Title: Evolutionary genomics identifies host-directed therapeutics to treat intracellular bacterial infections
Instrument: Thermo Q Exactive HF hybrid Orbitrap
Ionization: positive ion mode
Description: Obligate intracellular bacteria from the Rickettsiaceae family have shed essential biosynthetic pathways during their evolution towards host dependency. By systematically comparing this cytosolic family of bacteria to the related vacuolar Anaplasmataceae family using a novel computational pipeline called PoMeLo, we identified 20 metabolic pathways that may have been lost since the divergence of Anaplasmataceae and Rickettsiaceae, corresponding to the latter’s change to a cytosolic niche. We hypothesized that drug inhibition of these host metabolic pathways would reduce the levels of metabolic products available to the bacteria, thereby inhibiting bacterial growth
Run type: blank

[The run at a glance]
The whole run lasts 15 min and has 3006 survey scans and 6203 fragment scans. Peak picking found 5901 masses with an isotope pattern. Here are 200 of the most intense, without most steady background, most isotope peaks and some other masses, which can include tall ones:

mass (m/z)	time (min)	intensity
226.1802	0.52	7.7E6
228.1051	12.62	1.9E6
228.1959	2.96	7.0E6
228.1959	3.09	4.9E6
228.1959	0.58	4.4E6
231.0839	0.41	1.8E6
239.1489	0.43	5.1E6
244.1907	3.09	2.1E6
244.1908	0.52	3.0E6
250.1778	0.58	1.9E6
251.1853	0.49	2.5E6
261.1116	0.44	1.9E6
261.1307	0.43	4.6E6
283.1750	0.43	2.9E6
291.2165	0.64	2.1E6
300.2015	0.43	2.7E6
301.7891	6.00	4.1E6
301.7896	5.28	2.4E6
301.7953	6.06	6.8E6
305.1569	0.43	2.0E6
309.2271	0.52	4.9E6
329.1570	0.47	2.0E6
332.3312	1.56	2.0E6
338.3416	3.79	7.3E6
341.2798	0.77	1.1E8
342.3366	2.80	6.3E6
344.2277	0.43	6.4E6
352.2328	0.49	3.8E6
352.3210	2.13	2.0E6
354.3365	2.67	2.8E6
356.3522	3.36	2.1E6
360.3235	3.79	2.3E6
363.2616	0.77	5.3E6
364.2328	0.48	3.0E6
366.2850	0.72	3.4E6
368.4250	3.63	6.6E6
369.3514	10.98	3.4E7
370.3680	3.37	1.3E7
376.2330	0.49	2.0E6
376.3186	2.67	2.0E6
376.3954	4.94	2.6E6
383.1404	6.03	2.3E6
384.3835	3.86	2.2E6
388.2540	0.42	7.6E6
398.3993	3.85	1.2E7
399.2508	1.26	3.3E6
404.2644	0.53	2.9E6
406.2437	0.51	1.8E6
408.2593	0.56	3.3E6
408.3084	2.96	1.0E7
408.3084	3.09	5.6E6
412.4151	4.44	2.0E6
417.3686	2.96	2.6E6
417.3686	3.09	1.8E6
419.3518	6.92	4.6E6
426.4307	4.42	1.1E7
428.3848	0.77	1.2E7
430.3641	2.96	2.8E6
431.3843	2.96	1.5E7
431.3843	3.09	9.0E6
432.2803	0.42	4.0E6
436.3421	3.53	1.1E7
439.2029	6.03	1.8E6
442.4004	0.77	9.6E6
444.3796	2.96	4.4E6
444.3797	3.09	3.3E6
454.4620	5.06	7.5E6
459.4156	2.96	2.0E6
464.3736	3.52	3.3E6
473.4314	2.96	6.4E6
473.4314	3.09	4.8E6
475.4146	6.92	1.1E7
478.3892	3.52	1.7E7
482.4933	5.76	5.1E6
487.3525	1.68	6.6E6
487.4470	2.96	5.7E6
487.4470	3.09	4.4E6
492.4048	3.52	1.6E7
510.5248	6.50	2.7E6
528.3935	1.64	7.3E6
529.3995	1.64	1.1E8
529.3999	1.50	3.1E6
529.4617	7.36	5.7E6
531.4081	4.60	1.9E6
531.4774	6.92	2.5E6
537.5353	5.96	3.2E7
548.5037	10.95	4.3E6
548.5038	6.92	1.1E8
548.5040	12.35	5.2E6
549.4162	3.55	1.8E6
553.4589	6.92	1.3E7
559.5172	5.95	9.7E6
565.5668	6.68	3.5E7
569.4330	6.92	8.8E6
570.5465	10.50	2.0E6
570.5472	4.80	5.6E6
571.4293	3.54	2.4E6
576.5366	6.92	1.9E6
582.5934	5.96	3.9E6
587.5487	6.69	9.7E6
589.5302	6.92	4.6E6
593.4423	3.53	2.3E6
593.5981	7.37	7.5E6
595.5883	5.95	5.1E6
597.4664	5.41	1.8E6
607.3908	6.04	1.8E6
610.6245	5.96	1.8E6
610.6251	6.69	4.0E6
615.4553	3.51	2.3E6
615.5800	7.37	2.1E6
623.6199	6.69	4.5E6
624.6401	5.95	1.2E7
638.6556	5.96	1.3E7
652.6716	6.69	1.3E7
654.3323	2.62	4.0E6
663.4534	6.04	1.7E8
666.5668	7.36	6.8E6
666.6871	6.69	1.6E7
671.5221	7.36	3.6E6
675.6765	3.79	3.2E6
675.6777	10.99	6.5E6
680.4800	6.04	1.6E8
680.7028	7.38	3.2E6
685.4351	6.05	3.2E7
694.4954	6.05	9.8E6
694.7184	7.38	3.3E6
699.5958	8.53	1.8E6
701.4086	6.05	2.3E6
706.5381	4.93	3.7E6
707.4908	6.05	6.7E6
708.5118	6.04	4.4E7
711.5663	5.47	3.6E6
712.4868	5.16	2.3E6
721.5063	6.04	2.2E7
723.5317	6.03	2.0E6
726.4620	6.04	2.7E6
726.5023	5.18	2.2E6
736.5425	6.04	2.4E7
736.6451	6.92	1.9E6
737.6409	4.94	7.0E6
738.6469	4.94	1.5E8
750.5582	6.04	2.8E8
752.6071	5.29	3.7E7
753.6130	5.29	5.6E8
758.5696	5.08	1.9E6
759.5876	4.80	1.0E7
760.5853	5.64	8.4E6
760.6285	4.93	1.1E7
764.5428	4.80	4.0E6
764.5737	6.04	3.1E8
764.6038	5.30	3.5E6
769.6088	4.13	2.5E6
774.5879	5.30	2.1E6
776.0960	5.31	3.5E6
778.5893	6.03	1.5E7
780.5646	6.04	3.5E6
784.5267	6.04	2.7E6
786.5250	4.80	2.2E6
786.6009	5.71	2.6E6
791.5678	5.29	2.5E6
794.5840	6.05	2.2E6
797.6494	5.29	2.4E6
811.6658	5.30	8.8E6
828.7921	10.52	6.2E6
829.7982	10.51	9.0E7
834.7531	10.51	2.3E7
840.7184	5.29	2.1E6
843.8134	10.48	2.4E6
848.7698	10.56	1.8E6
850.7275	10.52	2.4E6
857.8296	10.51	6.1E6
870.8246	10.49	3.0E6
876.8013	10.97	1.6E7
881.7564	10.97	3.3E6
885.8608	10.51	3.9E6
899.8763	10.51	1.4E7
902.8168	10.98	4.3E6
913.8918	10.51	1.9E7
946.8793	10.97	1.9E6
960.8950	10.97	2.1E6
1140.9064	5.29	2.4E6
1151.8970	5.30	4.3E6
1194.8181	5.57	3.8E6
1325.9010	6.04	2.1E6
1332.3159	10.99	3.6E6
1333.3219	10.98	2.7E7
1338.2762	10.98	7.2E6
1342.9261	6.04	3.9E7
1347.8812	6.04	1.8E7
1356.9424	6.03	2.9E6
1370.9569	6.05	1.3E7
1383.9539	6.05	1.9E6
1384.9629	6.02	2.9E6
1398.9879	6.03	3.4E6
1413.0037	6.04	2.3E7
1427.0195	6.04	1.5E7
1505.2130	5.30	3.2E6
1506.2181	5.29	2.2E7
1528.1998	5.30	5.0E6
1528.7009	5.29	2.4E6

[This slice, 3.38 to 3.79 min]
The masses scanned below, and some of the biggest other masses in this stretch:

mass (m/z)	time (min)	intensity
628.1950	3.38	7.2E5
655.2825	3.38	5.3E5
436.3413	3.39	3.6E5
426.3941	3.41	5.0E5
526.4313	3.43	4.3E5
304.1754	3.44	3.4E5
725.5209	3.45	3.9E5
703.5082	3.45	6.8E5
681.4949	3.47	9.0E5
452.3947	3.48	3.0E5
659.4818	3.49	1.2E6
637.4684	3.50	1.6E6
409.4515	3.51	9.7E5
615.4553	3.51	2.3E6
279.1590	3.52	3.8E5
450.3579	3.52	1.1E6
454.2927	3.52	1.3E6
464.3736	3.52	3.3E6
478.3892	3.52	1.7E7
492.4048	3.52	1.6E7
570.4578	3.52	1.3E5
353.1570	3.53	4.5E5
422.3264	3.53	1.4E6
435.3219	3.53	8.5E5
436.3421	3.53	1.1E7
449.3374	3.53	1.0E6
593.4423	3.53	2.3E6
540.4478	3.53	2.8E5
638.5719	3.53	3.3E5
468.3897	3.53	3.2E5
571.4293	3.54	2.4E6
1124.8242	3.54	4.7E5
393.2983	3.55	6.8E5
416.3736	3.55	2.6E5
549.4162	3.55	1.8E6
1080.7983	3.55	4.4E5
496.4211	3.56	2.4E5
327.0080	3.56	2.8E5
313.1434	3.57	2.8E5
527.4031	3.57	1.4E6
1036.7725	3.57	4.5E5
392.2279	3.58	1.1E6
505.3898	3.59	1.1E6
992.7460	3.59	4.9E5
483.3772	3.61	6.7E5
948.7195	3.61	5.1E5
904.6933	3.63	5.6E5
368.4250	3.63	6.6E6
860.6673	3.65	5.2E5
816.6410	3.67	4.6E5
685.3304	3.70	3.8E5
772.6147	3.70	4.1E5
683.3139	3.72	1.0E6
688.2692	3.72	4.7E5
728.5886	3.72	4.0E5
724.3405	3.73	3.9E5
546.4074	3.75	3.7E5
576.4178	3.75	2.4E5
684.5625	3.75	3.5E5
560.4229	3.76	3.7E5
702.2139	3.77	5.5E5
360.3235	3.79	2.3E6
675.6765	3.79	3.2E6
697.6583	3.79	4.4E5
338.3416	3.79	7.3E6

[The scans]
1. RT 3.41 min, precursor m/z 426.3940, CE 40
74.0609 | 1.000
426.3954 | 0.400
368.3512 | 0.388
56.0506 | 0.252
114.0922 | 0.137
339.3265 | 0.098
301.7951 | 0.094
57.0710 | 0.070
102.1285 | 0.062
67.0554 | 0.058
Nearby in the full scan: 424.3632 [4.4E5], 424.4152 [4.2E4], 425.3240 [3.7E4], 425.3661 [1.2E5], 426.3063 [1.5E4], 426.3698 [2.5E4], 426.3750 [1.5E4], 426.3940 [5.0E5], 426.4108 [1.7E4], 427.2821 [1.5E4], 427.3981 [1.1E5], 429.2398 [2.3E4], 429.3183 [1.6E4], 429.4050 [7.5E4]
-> Tentative composition C26H52NO3+. Confidence 0.51.
Annotated peaks:
  56.0506 C3H6N+
  57.0710 C4H9+
  67.0554 C5H7+
  74.0609 C3H8NO+
  102.1285 C6H16N+
  114.0922 C6H12NO+
  426.3954 C26H52NO3+ precursor

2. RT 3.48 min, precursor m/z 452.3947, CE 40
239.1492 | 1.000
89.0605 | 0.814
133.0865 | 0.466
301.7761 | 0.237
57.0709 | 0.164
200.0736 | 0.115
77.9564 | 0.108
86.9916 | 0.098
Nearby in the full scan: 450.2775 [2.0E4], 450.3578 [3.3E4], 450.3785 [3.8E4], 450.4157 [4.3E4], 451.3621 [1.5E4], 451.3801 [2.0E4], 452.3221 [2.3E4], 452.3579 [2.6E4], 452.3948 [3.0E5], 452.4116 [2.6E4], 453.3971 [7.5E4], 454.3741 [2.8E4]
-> The ion is C24H54NO6+. This scan alone may not settle the call.

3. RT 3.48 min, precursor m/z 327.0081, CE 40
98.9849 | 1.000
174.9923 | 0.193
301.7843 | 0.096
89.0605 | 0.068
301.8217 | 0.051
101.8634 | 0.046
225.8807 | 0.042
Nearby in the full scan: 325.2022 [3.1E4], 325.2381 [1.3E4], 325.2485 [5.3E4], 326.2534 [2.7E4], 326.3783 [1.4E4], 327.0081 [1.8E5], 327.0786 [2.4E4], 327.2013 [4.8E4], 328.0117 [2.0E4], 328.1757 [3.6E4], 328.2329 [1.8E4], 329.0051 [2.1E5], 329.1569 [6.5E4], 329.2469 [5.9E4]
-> Tentative composition C9H19Cl3O4P+. This scan alone may not settle the call.

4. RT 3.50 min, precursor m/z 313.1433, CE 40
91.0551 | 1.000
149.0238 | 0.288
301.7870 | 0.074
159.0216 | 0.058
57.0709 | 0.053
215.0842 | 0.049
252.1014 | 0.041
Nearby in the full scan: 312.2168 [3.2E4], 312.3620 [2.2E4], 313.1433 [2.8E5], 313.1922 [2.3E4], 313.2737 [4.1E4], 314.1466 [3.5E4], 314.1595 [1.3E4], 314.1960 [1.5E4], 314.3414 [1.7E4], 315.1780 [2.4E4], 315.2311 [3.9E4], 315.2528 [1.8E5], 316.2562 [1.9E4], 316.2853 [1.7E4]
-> Likely Benzyl butyl phthalate, CCCCOC(=O)c1ccccc1C(=O)OCc1ccccc1 or a close isomer (C19H20O4, [M+H]+). Confidence 0.82. Likely class: Benzene and substituted derivatives.
Annotated peaks:
  57.0709 C4H9+
  91.0551 C7H7+
  149.0238 C8H5O3+

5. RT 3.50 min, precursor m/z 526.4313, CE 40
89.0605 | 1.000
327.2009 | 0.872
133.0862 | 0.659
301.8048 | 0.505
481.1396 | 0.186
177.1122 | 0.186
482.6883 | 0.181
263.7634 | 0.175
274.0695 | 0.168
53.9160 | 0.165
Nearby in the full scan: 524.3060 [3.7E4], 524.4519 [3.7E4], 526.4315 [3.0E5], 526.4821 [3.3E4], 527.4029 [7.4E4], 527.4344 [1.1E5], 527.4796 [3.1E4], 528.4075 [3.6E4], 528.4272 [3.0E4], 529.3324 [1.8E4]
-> The ion is C27H60NO8+. This scan alone may not settle the call.

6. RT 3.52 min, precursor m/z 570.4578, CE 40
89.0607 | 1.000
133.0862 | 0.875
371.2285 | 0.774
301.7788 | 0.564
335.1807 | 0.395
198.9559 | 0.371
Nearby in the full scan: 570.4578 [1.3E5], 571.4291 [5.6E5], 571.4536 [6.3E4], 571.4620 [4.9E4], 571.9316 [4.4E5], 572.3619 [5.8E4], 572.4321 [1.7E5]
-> The ion is C29H64NO9+. This scan alone may not settle the call.

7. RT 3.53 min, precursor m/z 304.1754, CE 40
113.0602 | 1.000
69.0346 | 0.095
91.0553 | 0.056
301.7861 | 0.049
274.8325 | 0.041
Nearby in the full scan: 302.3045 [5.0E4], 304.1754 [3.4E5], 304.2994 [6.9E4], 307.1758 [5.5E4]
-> [M+NH4]+ of C14H22O6, probably C=C(C)C(=O)OCCOCCOCCOC(=O)C(=C)C. Confidence 0.75. Likely class: Carboxylic acids and derivatives.
Ranked candidates for C14H22O6 [M+NH4]+:
  C=C(C)C(=O)OCCOCCOCCOC(=O)C(=C)C: 0.75
  something else: 0.25
Annotated peaks:
  69.0346 C4H5O+ (piece *C(=O)C(=C)C)
  91.0553 C7H7+
  113.0602 C6H9O2+ (piece *CCOC(=O)C(=C)C)

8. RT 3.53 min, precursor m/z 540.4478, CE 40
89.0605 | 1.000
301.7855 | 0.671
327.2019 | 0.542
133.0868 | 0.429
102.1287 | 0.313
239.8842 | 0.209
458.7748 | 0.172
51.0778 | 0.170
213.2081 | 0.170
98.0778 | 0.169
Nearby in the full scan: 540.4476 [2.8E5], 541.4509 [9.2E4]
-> Tentative composition C28H62NO8+.

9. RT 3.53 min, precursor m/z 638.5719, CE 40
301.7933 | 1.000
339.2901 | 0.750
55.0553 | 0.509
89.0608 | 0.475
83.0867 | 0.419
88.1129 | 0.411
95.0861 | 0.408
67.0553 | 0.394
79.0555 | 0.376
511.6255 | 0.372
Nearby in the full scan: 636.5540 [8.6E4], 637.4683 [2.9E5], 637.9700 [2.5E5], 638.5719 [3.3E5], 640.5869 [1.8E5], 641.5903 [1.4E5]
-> Tentative composition C39H76NO5+. Confidence 0.82. Likely class: Glycerolipids.
Annotated peaks:
  55.0553 C4H7+
  67.0553 C5H7+
  79.0555 C6H7+
  83.0867 C6H11+
  95.0861 C7H11+

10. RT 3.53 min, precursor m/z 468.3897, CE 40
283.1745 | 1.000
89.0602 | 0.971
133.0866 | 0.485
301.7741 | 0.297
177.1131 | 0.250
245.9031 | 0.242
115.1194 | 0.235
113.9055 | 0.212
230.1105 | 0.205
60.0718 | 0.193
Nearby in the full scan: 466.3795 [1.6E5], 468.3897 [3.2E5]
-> The ion is C24H54NO7+. This scan alone may not settle the call.

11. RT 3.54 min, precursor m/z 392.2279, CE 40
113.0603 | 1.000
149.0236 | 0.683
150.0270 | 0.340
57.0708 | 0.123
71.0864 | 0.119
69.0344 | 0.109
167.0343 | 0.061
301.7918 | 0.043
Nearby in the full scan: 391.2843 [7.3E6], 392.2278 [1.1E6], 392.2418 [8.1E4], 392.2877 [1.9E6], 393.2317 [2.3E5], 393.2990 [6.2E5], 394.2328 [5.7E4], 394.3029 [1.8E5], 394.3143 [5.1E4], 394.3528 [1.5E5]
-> [M+NH4]+ of C18H30O8, probably C=C(C)C(=O)OCCOCCOCCOCCOCCOC(=O)C(=C)C. Confidence 0.71. The spectrum may be mixed.
Ranked candidates for C18H30O8 [M+NH4]+:
  C=C(C)C(=O)OCCOCCOCCOCCOCCOC(=O)C(=C)C: 0.71
  something else: 0.29
Annotated peaks:
  57.0708 C4H9+
  69.0344 C4H5O+ (piece *C(=O)C(=C)C)
  71.0864 C5H11+
  113.0603 C6H9O2+ (piece *CCOC(=O)C(=C)C)
  149.0236 C8H5O3+
  167.0343 C8H7O4+

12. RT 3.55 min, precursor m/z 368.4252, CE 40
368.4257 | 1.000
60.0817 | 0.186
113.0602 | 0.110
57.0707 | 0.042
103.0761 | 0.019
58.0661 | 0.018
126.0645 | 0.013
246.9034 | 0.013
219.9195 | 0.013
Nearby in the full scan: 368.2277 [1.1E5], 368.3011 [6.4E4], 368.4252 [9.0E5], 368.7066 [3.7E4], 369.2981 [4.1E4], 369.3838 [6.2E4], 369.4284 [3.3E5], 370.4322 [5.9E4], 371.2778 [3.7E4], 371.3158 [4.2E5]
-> Likely docosyl(trimethyl)azanium, CCCCCCCCCCCCCCCCCCCCCC[N+](C)(C)C or a close isomer (C25H54N, [M]+). Confidence 0.70. Likely class: Organonitrogen compounds.
Annotated peaks:
  57.0707 C4H9+
  58.0661 C3H8N+
  60.0817 C3H10N+
  368.4257 C25H54N+ precursor

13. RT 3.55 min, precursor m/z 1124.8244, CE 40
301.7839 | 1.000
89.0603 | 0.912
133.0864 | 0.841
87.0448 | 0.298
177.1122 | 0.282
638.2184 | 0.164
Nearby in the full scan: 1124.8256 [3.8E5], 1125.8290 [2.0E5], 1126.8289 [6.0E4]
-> Likely formula C56H114O20 ([M+NH4]+, ion C56H118NO20+). This scan alone may not settle the call. Confidence 0.73.
Ranked candidates for C56H114O20 [M+NH4]+:
  CCCCCCCCCCCCCCCCCCOCCOCCOCCOCCOCCOCCOCCOCCOCCOCCOCCOCCOCCOCCOCCOCCOCCOCCOCCO: 0.30
  something else: 0.70
Annotated peaks:
  87.0448 C4H7O2+
  89.0603 C4H9O2+
  133.0864 C6H13O3+

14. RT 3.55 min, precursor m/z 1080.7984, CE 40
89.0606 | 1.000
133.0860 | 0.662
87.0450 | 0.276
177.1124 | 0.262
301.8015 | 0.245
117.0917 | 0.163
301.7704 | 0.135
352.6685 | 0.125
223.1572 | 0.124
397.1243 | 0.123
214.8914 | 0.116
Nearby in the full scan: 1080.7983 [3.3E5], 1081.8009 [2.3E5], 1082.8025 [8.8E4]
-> Likely formula C54H110O19 ([M+NH4]+, ion C54H114NO19+). Confidence 0.83. Likely class: Organooxygen compounds.
Ranked candidates for C54H110O19 [M+NH4]+:
  CCCCCCCCCCCCCCCCCCOCCOCCOCCOCCOCCOCCOCCOCCOCCOCCOCCOCCOCCOCCOCCOCCOCCOCCO: 0.48
  something else: 0.52
Annotated peaks:
  87.0450 C4H7O2+
  89.0606 C4H9O2+
  117.0917 C6H13O2+
  133.0860 C6H13O3+
  177.1124 C8H17O4+
  223.1572 C13H21NO2+•

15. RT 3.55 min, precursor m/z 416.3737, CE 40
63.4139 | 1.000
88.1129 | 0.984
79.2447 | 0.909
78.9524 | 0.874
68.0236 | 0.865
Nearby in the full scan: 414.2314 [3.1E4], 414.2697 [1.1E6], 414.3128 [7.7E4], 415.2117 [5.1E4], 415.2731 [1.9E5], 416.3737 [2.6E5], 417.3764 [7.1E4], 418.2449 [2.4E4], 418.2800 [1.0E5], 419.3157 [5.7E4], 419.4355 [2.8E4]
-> Tentative composition C24H50NO4+. Much of the strong signal is not assigned to this ion.

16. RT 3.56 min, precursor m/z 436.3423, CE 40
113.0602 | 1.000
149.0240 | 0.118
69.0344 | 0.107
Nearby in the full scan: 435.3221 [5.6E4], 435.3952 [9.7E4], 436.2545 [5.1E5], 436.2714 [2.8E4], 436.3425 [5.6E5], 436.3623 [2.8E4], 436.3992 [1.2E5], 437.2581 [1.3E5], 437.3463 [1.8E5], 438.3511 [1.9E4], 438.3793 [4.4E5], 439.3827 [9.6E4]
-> Likely formula C26H42O4 ([M+NH4]+, ion C26H46NO4+). Confidence 0.85. The spectrum may be mixed.
Annotated peaks:
  69.0344 C4H5O+
  113.0602 C6H9O2+
  149.0240 C8H5O3+

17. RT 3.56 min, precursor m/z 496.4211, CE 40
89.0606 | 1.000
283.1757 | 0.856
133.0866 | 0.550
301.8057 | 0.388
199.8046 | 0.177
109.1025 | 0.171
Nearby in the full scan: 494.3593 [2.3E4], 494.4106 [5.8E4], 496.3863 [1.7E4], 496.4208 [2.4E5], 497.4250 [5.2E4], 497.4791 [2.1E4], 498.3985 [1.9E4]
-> Likely formula C26H54O7 ([M+NH4]+, ion C26H58NO7+). Confidence 0.88.
Annotated peaks:
  109.1025 C8H13+

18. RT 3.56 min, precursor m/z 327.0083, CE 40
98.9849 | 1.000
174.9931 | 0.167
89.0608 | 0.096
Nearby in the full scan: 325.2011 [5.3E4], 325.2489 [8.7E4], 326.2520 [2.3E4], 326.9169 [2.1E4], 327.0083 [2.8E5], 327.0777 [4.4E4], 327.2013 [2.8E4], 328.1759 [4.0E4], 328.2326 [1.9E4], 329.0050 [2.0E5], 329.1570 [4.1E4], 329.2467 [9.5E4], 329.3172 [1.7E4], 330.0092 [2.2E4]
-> The ion is C9H19Cl3O4P+.

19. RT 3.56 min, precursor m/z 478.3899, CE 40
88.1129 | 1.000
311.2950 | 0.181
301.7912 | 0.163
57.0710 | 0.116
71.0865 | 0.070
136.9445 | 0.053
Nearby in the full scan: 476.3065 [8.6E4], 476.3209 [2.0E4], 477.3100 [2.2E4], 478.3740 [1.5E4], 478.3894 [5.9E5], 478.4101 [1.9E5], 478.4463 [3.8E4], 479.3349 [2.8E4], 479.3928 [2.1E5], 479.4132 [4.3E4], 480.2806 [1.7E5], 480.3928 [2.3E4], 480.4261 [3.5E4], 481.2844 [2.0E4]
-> Tentative composition C29H52NO4+. Confidence 0.84.
Annotated peaks:
  57.0710 C4H9+
  71.0865 C5H11+
  88.1129 C5H14N+

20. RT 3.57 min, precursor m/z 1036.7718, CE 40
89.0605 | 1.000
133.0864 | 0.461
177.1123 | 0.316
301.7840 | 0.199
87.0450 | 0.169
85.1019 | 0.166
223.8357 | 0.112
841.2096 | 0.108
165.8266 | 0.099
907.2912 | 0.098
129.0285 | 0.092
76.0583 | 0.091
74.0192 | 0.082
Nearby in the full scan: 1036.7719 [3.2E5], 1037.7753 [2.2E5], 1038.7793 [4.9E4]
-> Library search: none. No confident formula. Small ions: 133.0864 C6H13O3+, 89.0605 C4H9O2+, 87.0450 C4H7O2+, 85.1019 C6H13+.

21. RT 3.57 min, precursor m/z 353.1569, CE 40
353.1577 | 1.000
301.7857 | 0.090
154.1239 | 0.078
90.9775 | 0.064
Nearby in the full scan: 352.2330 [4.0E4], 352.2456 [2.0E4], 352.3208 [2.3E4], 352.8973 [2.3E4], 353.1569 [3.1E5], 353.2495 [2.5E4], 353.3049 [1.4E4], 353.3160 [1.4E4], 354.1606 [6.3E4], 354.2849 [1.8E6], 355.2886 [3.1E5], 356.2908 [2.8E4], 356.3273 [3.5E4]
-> The ion is C16H26NaO7+. This ion alone may not settle the call.

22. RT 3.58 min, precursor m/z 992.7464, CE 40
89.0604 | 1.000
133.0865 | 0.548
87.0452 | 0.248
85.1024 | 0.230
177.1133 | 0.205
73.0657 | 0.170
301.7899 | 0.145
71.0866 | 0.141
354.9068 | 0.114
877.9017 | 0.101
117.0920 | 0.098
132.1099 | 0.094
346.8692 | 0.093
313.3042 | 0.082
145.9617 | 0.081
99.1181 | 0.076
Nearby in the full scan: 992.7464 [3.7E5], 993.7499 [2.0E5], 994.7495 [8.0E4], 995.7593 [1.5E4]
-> Likely formula C50H102O17 ([M+NH4]+, ion C50H106NO17+). Confidence 0.87.
Ranked candidates for C50H102O17 [M+NH4]+:
  CCCCCCCCCCCCCCCCCCOCCOCCOCCOCCOCCOCCOCCOCCOCCOCCOCCOCCOCCOCCOCCOCCO: 0.52
  CC(C)CCCCCCCCCCCCCCCOCCOCCOCCOCCOCCOCCOCCOCCOCCOCCOCCOCCOCCOCCOCCOCCO: 0.04
  something else: 0.44
Annotated peaks:
  71.0866 C5H11+
  73.0657 C4H9O+
  85.1024 C6H13+
  87.0452 C4H7O2+
  89.0604 C4H9O2+
  99.1181 C7H15+
  117.0920 C6H13O2+
  133.0865 C6H13O3+
  177.1133 C8H17O4+

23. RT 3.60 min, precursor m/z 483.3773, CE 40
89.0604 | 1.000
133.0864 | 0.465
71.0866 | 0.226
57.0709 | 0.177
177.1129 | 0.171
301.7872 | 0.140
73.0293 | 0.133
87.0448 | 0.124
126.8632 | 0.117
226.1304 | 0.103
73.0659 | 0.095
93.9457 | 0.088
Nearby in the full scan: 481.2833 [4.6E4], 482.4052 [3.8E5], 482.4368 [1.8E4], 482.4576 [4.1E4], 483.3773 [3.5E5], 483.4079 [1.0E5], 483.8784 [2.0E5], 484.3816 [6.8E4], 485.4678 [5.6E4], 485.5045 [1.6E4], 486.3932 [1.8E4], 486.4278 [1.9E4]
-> Likely multiply charged ion. This ion alone may not settle the call. Confidence 0.90.

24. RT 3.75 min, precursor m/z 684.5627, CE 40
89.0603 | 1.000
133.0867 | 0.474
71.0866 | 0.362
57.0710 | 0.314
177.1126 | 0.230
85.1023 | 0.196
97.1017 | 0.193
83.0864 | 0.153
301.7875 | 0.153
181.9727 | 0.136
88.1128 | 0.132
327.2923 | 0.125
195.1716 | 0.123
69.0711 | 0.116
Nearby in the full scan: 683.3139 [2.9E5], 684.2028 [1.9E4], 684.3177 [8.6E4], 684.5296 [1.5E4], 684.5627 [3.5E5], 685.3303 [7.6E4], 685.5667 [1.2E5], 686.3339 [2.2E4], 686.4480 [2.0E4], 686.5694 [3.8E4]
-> Tentatively CCCCCCCCCCCCCCCCCCOCCOCCOCCOCCOCCOCCOCCOCCOCCO or a related isomer (C36H74O10, [M+NH4]+). Confidence 0.52. Likely class: Organooxygen compounds.
Annotated peaks:
  57.0710 C4H9+
  69.0711 C5H9+
  71.0866 C5H11+
  83.0864 C6H11+
  85.1023 C6H13+
  97.1017 C7H13+
  327.2923 C20H39O3+

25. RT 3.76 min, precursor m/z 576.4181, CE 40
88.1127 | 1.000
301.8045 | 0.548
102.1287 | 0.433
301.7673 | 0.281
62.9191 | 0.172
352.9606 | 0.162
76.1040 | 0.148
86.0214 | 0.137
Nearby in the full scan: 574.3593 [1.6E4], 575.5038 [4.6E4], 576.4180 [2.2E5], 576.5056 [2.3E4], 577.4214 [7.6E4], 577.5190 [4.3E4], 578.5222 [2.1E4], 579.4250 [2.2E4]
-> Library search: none. No confident formula. Small ions: 102.1287 C6H16N+, 88.1127 C5H14N+.

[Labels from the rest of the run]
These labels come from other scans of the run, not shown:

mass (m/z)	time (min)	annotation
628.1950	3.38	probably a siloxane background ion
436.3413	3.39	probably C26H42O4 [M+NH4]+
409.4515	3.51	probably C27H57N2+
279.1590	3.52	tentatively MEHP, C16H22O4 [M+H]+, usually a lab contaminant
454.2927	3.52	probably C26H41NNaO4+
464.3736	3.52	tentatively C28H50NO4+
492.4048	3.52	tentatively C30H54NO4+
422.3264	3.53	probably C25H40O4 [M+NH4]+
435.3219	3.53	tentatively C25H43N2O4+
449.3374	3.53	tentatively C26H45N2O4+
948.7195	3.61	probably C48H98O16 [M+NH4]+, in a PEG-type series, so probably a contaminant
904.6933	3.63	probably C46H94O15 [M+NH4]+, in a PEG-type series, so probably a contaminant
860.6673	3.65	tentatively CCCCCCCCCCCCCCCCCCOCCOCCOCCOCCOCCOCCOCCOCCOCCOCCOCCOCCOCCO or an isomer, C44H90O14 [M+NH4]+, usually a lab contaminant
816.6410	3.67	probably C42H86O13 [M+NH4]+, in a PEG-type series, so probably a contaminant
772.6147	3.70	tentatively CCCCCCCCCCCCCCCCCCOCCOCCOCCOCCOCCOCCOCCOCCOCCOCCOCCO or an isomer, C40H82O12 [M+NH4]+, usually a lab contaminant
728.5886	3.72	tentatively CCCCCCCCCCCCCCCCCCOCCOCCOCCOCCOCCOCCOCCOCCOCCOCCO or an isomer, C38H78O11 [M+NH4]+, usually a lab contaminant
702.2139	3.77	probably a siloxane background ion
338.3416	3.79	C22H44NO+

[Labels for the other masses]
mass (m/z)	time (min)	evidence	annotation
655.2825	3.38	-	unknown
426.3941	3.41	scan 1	tentatively C26H52NO3+
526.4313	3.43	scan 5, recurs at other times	probably C27H60NO8+ (perhaps background, or a peak's tail)
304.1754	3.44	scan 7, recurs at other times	likely C=C(C)C(=O)OCCOCCOCCOC(=O)C(=C)C, C14H22O6 [M+NH4]+, usually a lab contaminant (perhaps background, or a peak's tail)
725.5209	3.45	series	likely a PEG-type polymer or detergent, one of a series with steps of C2H4O
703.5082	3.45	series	likely a PEG-type polymer or detergent, one of a series with steps of C2H4O
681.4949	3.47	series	likely a PEG-type polymer or detergent, one of a series with steps of C2H4O
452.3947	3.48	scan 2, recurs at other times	probably C24H54NO6+ (perhaps background, or a peak's tail)
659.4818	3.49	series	likely a PEG-type polymer or detergent, one of a series with steps of C2H4O
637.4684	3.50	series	likely a PEG-type polymer or detergent, one of a series with steps of C2H4O
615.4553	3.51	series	likely a PEG-type polymer or detergent, one of a series with steps of C2H4O
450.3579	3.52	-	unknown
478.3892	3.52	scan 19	tentatively C29H52NO4+
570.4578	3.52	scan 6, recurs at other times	probably C29H64NO9+ (perhaps background, or a peak's tail)
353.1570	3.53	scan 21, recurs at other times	probably C16H26NaO7+ (perhaps background, or a peak's tail)
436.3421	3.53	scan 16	probably C26H42O4 [M+NH4]+ (the spectrum may be mixed)
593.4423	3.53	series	likely a PEG-type polymer or detergent, one of a series with steps of C2H4O
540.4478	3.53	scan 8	tentatively C28H62NO8+
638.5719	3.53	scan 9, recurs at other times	tentatively C39H76NO5+ (perhaps background, or a peak's tail)
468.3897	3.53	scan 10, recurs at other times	probably C24H54NO7+ (perhaps background, or a peak's tail)
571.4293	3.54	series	likely a PEG-type polymer or detergent, one of a series with steps of C2H4O
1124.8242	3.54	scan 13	probably C56H114O20 [M+NH4]+, in a PEG-type series, so probably a contaminant
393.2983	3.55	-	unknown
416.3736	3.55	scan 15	tentatively C24H50NO4+ (the spectrum may be mixed)
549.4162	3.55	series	likely a PEG-type polymer or detergent, one of a series with steps of C2H4O
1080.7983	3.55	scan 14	probably C54H110O19 [M+NH4]+, in a PEG-type series, so probably a contaminant
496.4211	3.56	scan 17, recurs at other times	probably C26H54O7 [M+NH4]+ (perhaps background, or a peak's tail)
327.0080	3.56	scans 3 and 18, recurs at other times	tentatively C9H19Cl3O4P+ (perhaps background, or a peak's tail)
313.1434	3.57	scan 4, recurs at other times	likely Benzyl butyl phthalate or an isomer, C19H20O4 [M+H]+, usually a lab contaminant (perhaps background, or a peak's tail)
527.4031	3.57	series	likely a PEG-type polymer or detergent, one of a series with steps of C2H4O
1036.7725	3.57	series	likely a PEG-type polymer or detergent, one of a series with steps of C2H4O
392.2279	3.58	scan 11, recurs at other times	likely C=C(C)C(=O)OCCOCCOCCOCCOCCOC(=O)C(=C)C, C18H30O8 [M+NH4]+ (the spectrum may be mixed), usually a lab contaminant (perhaps background, or a peak's tail)
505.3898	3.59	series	likely a PEG-type polymer or detergent, one of a series with steps of C2H4O
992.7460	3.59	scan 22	probably C50H102O17 [M+NH4]+, in a PEG-type series, so probably a contaminant
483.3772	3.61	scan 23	probably a multiply charged ion, in a PEG-type series, so probably a contaminant
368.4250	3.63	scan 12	likely docosyl(trimethyl)azanium or an isomer, C25H54N [M]+, usually a lab contaminant
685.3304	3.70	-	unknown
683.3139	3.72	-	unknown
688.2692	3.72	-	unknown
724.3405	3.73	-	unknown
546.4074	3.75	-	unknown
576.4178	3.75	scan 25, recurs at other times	unknown (perhaps background, or a peak's tail)
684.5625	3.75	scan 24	tentatively CCCCCCCCCCCCCCCCCCOCCOCCOCCOCCOCCOCCOCCOCCOCCO or an isomer, C36H74O10 [M+NH4]+, usually a lab contaminant
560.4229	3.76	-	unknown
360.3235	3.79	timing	probably [M+Na]+ of the molecule that gives 338.3416 (C22H43NO)
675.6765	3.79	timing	probably [2M+H]+ of the molecule that gives 338.3416 (C22H43NO)
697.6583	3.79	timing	probably [2M+Na]+ of the molecule that gives 338.3416 (C22H43NO)

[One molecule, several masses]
- At 3.79 min, 4 masses probably come from one molecule, C22H43NO: 338.3416 [M+H]+, 360.3235 [M+Na]+, 675.6765 [2M+H]+ and 697.6583 [2M+Na]+.